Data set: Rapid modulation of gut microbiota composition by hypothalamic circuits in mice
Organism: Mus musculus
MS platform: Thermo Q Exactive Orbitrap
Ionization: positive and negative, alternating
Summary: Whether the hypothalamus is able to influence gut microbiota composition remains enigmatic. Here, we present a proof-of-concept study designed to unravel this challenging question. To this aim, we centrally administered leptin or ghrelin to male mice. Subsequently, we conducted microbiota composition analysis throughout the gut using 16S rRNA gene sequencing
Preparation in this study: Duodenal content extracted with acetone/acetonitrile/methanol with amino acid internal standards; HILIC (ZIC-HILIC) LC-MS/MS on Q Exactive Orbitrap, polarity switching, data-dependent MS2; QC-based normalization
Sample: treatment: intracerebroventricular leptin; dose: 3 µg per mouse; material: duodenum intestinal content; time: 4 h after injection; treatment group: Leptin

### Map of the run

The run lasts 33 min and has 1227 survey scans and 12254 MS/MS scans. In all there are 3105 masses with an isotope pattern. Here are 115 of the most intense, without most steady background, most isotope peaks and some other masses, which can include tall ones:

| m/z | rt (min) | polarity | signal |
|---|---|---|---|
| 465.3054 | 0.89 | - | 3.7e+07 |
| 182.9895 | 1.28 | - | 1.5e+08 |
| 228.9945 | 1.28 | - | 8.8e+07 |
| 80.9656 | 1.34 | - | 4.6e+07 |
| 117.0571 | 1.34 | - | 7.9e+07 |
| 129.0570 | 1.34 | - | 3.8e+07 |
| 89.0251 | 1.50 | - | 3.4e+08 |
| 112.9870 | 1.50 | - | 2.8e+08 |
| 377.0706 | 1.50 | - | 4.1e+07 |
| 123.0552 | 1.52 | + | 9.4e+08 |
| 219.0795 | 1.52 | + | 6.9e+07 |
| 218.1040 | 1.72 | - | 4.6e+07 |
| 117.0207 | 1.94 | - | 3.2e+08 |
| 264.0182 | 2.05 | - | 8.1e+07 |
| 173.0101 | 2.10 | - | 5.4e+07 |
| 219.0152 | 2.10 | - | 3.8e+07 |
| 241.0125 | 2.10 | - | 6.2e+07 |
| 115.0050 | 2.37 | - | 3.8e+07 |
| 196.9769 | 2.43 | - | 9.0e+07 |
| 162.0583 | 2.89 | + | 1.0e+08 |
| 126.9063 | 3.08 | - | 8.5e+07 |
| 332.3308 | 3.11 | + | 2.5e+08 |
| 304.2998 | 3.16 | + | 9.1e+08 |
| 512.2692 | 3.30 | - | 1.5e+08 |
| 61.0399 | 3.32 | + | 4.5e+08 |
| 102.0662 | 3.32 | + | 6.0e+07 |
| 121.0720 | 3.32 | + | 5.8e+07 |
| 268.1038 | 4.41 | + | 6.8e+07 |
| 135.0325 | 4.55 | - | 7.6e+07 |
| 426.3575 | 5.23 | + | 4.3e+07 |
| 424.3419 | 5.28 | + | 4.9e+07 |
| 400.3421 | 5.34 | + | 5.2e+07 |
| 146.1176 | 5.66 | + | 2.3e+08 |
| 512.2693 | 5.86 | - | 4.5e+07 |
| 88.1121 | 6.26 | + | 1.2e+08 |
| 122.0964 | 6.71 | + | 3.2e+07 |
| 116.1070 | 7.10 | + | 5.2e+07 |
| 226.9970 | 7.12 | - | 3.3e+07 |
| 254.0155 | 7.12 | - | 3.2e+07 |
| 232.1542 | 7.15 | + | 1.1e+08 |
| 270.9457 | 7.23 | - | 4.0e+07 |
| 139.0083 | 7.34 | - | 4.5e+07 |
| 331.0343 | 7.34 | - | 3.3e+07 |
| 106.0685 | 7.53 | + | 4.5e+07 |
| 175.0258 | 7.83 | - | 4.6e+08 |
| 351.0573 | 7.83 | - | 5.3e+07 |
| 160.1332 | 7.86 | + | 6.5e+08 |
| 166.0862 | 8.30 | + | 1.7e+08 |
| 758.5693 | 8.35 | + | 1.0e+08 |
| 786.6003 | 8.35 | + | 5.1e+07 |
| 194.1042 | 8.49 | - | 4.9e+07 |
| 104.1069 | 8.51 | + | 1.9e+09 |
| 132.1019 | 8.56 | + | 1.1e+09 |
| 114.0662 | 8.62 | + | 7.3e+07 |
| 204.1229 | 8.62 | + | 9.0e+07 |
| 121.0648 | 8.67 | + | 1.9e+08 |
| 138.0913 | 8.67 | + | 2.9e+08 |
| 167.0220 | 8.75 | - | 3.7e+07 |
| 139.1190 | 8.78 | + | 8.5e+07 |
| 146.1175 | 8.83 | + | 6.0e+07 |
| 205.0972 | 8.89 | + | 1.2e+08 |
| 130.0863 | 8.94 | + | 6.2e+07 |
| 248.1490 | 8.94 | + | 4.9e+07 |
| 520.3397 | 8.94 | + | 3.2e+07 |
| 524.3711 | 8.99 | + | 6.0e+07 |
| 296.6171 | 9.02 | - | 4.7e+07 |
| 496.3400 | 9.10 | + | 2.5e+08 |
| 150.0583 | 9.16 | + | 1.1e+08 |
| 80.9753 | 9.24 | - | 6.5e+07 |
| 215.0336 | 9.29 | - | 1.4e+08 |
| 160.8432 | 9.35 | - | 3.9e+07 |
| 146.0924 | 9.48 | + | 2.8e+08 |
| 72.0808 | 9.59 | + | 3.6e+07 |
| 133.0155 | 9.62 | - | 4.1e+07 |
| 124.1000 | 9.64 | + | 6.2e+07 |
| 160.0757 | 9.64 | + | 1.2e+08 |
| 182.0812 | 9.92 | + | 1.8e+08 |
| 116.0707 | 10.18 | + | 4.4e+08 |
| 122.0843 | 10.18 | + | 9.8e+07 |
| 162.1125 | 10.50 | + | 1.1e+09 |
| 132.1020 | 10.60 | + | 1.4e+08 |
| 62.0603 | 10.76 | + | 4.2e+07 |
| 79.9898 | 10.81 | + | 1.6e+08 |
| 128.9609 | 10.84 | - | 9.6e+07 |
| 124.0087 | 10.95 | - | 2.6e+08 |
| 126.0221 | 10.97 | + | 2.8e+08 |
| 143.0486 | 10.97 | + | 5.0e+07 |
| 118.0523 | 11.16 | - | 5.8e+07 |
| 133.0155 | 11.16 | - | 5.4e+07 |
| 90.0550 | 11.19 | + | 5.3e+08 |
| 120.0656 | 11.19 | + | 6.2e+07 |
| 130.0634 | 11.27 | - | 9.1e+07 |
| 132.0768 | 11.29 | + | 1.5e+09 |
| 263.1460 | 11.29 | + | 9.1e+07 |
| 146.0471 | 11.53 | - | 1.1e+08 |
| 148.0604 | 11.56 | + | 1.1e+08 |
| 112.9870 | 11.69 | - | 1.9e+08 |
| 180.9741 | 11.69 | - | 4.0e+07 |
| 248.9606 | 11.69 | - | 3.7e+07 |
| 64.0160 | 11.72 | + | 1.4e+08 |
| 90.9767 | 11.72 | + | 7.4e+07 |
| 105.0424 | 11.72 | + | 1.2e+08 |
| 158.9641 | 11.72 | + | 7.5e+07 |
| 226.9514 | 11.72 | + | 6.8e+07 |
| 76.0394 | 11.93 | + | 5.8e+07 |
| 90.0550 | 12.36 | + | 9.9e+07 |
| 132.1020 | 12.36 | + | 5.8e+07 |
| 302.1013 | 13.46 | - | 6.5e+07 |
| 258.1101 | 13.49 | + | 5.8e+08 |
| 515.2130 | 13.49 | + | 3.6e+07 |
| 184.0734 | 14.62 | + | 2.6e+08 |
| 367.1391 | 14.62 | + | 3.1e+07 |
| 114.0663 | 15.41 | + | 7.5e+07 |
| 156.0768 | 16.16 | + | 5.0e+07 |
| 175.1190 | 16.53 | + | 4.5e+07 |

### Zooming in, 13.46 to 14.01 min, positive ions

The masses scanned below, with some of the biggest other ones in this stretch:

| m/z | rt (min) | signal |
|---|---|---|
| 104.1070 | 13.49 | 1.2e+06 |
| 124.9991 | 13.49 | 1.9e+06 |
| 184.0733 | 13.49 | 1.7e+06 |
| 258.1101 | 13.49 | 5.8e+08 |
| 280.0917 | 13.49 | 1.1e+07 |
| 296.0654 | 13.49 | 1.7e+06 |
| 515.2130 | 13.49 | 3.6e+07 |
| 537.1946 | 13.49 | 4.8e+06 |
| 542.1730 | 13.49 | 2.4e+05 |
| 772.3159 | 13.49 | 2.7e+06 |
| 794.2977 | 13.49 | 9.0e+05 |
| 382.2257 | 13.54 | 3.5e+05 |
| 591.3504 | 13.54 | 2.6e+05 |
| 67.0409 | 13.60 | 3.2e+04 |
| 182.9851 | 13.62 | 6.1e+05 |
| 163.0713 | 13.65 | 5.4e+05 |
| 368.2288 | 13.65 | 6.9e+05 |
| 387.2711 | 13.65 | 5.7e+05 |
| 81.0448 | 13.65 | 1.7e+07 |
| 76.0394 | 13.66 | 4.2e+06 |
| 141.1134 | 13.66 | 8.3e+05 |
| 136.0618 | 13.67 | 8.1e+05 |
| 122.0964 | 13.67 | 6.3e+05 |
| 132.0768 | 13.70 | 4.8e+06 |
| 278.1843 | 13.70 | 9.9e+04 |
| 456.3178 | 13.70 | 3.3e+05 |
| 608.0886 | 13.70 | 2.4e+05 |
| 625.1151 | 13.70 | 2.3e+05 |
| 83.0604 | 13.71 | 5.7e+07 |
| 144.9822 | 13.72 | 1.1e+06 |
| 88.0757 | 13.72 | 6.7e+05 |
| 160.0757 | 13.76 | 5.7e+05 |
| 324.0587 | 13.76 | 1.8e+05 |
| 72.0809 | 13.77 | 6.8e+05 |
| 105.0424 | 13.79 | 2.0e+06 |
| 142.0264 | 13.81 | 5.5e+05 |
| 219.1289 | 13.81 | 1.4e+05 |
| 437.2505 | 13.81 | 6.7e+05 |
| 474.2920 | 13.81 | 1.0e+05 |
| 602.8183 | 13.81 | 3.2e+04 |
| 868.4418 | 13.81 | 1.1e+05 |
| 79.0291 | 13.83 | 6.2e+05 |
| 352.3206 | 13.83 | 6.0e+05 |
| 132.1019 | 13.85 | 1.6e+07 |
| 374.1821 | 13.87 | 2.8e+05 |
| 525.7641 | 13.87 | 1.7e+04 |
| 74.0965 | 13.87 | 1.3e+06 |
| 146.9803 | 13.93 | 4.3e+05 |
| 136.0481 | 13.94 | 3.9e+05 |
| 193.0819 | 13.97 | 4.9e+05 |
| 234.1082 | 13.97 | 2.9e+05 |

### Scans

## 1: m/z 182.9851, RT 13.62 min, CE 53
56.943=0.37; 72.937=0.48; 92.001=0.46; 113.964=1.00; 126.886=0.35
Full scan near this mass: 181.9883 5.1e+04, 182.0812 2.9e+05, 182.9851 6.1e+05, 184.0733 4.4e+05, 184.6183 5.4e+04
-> Likely inorganic or metal-containing ion. Estimated probability 0.65.

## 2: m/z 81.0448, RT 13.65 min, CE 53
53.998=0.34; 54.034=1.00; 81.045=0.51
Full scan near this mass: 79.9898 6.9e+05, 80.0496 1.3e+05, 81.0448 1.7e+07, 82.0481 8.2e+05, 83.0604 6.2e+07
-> C4H5N2+; most likely C4H4N2 as [M+H]+. No structure assigned. Estimated probability 0.77.
Peak formulas, by exact mass:
- 81.045: C4H5N2+ (precursor)
- 54.034: C3H4N+ (HCN lost)

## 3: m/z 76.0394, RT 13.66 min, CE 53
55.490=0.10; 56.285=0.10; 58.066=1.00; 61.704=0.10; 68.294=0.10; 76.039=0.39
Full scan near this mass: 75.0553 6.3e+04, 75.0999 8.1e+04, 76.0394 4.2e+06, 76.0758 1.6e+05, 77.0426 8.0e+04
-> Ion formula C2H6NO2+; adduct and structure open. A better scan would help confirm this. Some main peaks are unassigned, so the spectrum may be mixed.

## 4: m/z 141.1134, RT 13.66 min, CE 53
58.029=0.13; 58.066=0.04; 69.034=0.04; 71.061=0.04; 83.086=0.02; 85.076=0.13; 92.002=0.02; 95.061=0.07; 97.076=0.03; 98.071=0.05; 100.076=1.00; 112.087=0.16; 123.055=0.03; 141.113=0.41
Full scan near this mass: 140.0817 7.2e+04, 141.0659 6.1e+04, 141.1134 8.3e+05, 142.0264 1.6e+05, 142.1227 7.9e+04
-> Ion formula C6H13N4+; adduct and structure open.

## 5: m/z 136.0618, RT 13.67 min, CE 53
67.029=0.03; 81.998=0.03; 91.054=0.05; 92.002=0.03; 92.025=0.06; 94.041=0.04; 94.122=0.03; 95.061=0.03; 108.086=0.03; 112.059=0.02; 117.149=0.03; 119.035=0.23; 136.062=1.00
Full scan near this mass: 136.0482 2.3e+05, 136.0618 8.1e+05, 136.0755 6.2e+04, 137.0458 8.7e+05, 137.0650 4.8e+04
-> Ion formula C5H6N5+; adduct and structure open. Estimated probability 0.98. Class: Imidazopyrimidines. A better scan would help confirm this.
Peak formulas, by exact mass:
- 136.062: C5H6N5+ (precursor)
- 119.035: C5H3N4+ (NH3 lost)
- 94.041: C4H4N3+ (CH2N2 lost)
- 92.025: C4H2N3+ (CH4N2 lost)
- 67.029: C3H3N2+ (C2H3N3 lost)

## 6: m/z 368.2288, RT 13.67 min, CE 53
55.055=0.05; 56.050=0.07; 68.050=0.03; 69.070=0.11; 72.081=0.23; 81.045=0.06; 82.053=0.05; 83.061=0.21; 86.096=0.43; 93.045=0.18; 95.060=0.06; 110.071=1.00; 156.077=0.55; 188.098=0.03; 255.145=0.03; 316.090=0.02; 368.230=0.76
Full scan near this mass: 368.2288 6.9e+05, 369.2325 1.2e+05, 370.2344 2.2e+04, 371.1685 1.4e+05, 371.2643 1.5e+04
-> C17H30N5O4+; most likely C17H29N5O4 as [M+H]+. No structure assigned. Estimated probability 0.97. Class: Polypeptides.
Peak formulas, by exact mass:
- 368.230: C17H30N5O4+ (precursor)
- 156.077: C6H10N3O2+
- 110.071: C5H8N3+
- 95.060: C5H7N2+
- 93.045: C5H5N2+
- 86.096: C5H12N+
- 83.061: C4H7N2+
- 81.045: C4H5N2+
- 72.081: C4H10N+
- 69.070: C5H9+
- 56.050: C3H6N+
- 55.055: C4H7+

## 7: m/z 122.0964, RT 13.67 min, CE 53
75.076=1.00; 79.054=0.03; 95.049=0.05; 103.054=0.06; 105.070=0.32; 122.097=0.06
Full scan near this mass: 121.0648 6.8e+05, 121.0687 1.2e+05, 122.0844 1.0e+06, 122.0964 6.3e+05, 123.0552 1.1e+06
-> Best ion formula, uncertain: C8H12N+. This spectrum alone may not be enough to confirm it. Some main peaks are unassigned, so the spectrum may be mixed. The spectrum may be mixed.

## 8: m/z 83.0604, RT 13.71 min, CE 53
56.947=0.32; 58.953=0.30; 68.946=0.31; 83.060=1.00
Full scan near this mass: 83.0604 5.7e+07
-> Best ion formula, uncertain: C4H7N2+.

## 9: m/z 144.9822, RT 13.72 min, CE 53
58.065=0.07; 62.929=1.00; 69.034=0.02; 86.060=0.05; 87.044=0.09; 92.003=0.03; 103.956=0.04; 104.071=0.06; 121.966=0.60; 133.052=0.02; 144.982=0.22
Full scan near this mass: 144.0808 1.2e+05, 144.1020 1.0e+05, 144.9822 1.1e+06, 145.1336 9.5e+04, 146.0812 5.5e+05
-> Likely inorganic or metal-containing ion. A better scan would help confirm this. Estimated probability 0.78.

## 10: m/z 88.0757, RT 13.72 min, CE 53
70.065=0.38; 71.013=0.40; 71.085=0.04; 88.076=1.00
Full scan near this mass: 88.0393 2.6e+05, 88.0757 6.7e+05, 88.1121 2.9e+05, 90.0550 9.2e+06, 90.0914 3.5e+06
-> Ion formula C4H10NO+; adduct and structure open. A better scan would help confirm this.

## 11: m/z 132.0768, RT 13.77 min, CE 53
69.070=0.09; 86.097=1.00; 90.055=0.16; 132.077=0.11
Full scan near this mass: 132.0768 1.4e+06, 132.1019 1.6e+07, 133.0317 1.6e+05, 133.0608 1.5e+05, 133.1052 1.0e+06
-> Ion formula C4H10N3O2+; adduct and structure open. Some main peaks are unassigned, so the spectrum may be mixed. The spectrum may be mixed.

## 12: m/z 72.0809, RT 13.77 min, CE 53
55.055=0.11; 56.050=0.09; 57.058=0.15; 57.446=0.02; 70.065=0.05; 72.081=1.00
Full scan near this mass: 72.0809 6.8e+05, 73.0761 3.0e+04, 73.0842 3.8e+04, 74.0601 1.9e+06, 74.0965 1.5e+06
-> Ion formula C4H10N+; adduct and structure open. Estimated probability 1.00.
Peak formulas, by exact mass:
- 72.081: C4H10N+ (precursor)
- 56.050: C3H6N+ (CH4 lost)
- 55.055: C4H7+ (NH3 lost)

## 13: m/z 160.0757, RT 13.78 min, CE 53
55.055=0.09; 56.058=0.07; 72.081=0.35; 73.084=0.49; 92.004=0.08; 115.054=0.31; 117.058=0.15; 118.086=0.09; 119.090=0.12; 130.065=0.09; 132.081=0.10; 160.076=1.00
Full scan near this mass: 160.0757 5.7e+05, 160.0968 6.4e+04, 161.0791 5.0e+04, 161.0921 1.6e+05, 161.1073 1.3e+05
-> C10H10NO+; most likely C10H9NO as [M+H]+. No structure assigned.

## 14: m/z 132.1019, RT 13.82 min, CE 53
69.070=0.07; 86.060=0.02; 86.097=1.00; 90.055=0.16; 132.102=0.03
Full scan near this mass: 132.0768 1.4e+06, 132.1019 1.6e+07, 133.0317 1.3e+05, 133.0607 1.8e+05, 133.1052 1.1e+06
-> Tentatively Leucine, CC(C)CC(N)C(=O)O or a related isomer (C6H13NO2, [M+H]+). Estimated probability 0.55. Class: Carboxylic acids and derivatives.
Peak formulas, by exact mass:
- 132.102: C6H14NO2+ (precursor)
- 90.055: C3H8NO2+ (C3H6 lost)
- 86.097: C5H12N+ (CH2O2 lost)
- 69.070: C5H9+ (CH5NO2 lost)

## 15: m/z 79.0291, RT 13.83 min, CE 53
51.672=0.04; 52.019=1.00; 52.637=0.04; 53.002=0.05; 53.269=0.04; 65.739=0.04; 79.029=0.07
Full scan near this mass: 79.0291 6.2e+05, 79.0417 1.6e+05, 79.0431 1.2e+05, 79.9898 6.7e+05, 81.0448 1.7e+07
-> C4H3N2+; most likely C4H2N2 as [M+H]+. No structure assigned. Estimated probability 0.84.
Peak formulas, by exact mass:
- 79.029: C4H3N2+ (precursor)
- 52.019: C3H2N+ (HCN lost)

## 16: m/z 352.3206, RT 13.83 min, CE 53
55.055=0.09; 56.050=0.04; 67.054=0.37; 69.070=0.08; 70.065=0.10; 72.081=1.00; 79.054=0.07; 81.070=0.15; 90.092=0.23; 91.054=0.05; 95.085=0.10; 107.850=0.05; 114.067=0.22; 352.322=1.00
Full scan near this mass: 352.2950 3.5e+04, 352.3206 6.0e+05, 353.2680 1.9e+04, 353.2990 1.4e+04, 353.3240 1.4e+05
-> Tentatively 2-(dimethylamino)ethyl (9Z,12Z)-octadeca-9,12-dienoate, CCCCCC=CCC=CCCCCCCCC(=O)OCCN(C)C or a related isomer (C22H41NO2, [M+H]+). Estimated probability 0.56. Class: Fatty Acyls.
Peak formulas, by exact mass:
- 352.322: C22H42NO2+ (precursor)
- 95.085: C7H11+
- 91.054: C7H7+
- 90.092: C4H12NO+
- 81.070: C6H9+
- 79.054: C6H7+
- 72.081: C4H10N+
- 70.065: C4H8N+
- 69.070: C5H9+
- 67.054: C5H7+
- 55.055: C4H7+

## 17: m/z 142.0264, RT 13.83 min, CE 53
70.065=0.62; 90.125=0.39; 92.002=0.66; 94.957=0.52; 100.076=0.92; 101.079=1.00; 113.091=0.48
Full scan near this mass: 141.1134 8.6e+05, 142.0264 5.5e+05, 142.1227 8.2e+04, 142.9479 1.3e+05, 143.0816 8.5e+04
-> Best ion formula, uncertain: C2H9NO4P+. A better scan would help confirm this. Some main peaks are unassigned, so the spectrum may be mixed.

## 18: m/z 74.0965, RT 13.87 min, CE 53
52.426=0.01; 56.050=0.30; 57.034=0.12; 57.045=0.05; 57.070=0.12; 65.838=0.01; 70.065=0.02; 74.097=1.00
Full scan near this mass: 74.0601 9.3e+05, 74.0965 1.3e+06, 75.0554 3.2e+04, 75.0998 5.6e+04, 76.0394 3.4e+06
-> Best ion formula, uncertain: C4H12N+.

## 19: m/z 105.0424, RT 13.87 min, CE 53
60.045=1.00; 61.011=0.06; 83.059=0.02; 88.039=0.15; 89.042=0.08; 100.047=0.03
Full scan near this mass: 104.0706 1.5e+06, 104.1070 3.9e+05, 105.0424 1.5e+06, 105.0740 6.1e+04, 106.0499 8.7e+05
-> Best ion formula, uncertain: C4H6N2Na+. A better scan would help confirm this. Some main peaks are unassigned, so the spectrum may be mixed.

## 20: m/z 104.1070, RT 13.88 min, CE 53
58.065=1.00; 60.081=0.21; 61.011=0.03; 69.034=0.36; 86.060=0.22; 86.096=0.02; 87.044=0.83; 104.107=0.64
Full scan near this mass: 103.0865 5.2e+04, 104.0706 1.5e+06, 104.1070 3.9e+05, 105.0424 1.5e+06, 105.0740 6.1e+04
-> Choline, C[N+](C)(C)CCO; C5H14NO, [M]+. No standard was run. The spectrum may be mixed.

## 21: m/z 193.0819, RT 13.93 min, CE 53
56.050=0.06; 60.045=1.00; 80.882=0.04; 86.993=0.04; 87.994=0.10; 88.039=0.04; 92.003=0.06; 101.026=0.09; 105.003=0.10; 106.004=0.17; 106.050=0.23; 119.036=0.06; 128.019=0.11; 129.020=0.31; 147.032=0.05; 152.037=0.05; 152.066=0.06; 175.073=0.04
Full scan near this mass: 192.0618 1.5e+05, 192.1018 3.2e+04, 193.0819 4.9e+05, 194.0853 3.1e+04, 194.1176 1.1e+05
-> Best ion formula, uncertain: C6H13N2O5+. Estimated probability 0.65.
Possible structures for C6H12N2O5 [M+H]+ (probability):
- H-ser-ser-oh, NC(CO)C(=O)NC(CO)C(=O)O (0.13)
- none of these (0.87)
Peak formulas, by exact mass:
- 106.050: C3H8NO3+ (C3H5NO2 lost)
- 88.039: C3H6NO2+
- 60.045: C2H6NO+
- 56.050: C3H6N+

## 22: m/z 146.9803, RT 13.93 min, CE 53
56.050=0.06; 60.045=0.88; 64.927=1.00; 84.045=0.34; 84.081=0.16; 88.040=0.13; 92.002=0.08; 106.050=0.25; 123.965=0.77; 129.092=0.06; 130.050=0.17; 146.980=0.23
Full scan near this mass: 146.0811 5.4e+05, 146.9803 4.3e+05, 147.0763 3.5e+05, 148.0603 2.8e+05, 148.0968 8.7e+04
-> Formula: undetermined. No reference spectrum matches. The spectrum may be mixed.

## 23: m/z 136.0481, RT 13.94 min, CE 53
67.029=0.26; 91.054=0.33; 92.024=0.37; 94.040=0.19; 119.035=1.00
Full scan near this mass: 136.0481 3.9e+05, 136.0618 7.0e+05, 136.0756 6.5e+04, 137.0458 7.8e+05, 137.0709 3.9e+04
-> Ion formula C4H7N3NaO+; adduct and structure open. Another ion of the same compound would help confirm this. The spectrum may be mixed.

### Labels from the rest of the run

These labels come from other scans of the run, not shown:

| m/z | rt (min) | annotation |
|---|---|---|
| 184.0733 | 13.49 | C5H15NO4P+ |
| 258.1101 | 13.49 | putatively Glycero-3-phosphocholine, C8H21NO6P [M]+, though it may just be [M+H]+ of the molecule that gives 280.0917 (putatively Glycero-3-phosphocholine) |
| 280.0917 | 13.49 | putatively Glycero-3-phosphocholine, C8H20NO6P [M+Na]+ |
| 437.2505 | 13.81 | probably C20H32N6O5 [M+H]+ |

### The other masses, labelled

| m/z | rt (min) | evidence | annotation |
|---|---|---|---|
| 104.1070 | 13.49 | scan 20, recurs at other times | likely Choline, C5H14NO [M]+ (the spectrum may be mixed) (perhaps background, or a peak's tail) |
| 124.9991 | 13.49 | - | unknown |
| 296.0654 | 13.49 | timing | probably [M+K]+ of the molecule that gives 280.0917 (putatively Glycero-3-phosphocholine) |
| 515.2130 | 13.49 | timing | probably [2M+H]+ of the molecule that gives 280.0917 (putatively Glycero-3-phosphocholine) |
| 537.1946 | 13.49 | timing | probably [2M+Na]+ of the molecule that gives 280.0917 (putatively Glycero-3-phosphocholine) |
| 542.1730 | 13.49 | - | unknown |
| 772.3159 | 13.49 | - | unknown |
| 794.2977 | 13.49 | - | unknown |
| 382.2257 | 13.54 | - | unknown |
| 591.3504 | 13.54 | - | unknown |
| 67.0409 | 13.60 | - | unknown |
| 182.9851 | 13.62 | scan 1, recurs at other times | probably an inorganic or metal-containing ion (perhaps background, or a peak's tail) |
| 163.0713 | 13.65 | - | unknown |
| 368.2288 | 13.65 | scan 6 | probably C17H29N5O4 [M+H]+ |
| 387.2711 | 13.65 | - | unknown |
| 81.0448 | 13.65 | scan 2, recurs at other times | probably C4H4N2 [M+H]+ (perhaps background, or a peak's tail) |
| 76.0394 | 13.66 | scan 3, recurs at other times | probably C2H6NO2+ (the spectrum may be mixed) (perhaps background, or a peak's tail) |
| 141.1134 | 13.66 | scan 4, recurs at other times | probably C6H13N4+ (perhaps background, or a peak's tail) |
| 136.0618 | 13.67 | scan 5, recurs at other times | probably C5H6N5+ (perhaps background, or a peak's tail) |
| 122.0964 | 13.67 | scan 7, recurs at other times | tentatively C8H12N+ (the spectrum may be mixed) (perhaps background, or a peak's tail) |
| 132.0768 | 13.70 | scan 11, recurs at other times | probably C4H10N3O2+ (the spectrum may be mixed) (perhaps background, or a peak's tail) |
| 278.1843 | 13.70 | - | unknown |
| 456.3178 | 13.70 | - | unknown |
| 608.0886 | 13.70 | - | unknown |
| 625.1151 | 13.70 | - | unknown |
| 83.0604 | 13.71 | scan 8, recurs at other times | tentatively C4H7N2+ (perhaps background, or a peak's tail) |
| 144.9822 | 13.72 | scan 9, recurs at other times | probably an inorganic or metal-containing ion (perhaps background, or a peak's tail) |
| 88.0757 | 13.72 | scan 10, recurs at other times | probably C4H10NO+ (perhaps background, or a peak's tail) |
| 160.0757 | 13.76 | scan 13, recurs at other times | probably C10H9NO [M+H]+ (perhaps background, or a peak's tail) |
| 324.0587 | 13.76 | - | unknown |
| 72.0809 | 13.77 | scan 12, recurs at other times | C4H10N+ (perhaps background, or a peak's tail) |
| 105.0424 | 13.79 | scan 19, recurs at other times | tentatively C4H6N2Na+ (the spectrum may be mixed) (perhaps background, or a peak's tail) |
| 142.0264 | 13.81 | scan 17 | tentatively C2H9NO4P+ (the spectrum may be mixed) |
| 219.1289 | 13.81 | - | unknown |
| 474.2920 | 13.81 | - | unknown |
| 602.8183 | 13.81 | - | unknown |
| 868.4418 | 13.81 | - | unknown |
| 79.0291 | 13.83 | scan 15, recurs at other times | probably C4H2N2 [M+H]+ (perhaps background, or a peak's tail) |
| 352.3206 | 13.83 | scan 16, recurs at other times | tentatively 2-(dimethylamino)ethyl (9Z,12Z)-octadeca-9,12-dienoate or an isomer, C22H41NO2 [M+H]+ (perhaps background, or a peak's tail) |
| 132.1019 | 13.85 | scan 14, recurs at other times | tentatively Leucine or an isomer, C6H13NO2 [M+H]+ (perhaps background, or a peak's tail) |
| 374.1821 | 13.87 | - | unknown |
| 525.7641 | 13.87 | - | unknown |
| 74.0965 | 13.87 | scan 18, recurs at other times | tentatively C4H12N+ (perhaps background, or a peak's tail) |
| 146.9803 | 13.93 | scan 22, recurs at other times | unknown (perhaps background, or a peak's tail) |
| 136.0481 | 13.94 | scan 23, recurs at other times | probably C4H7N3NaO+ (the spectrum may be mixed) (perhaps background, or a peak's tail) |
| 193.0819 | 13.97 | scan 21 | tentatively C6H13N2O5+ |
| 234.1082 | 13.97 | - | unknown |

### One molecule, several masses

- At 13.49 min, 4 masses probably come from one molecule, putatively Glycero-3-phosphocholine (C8H20NO6P): 280.0917 [M+Na]+, 296.0654 [M+K]+, 515.2130 [2M+H]+ and 537.1946 [2M+Na]+.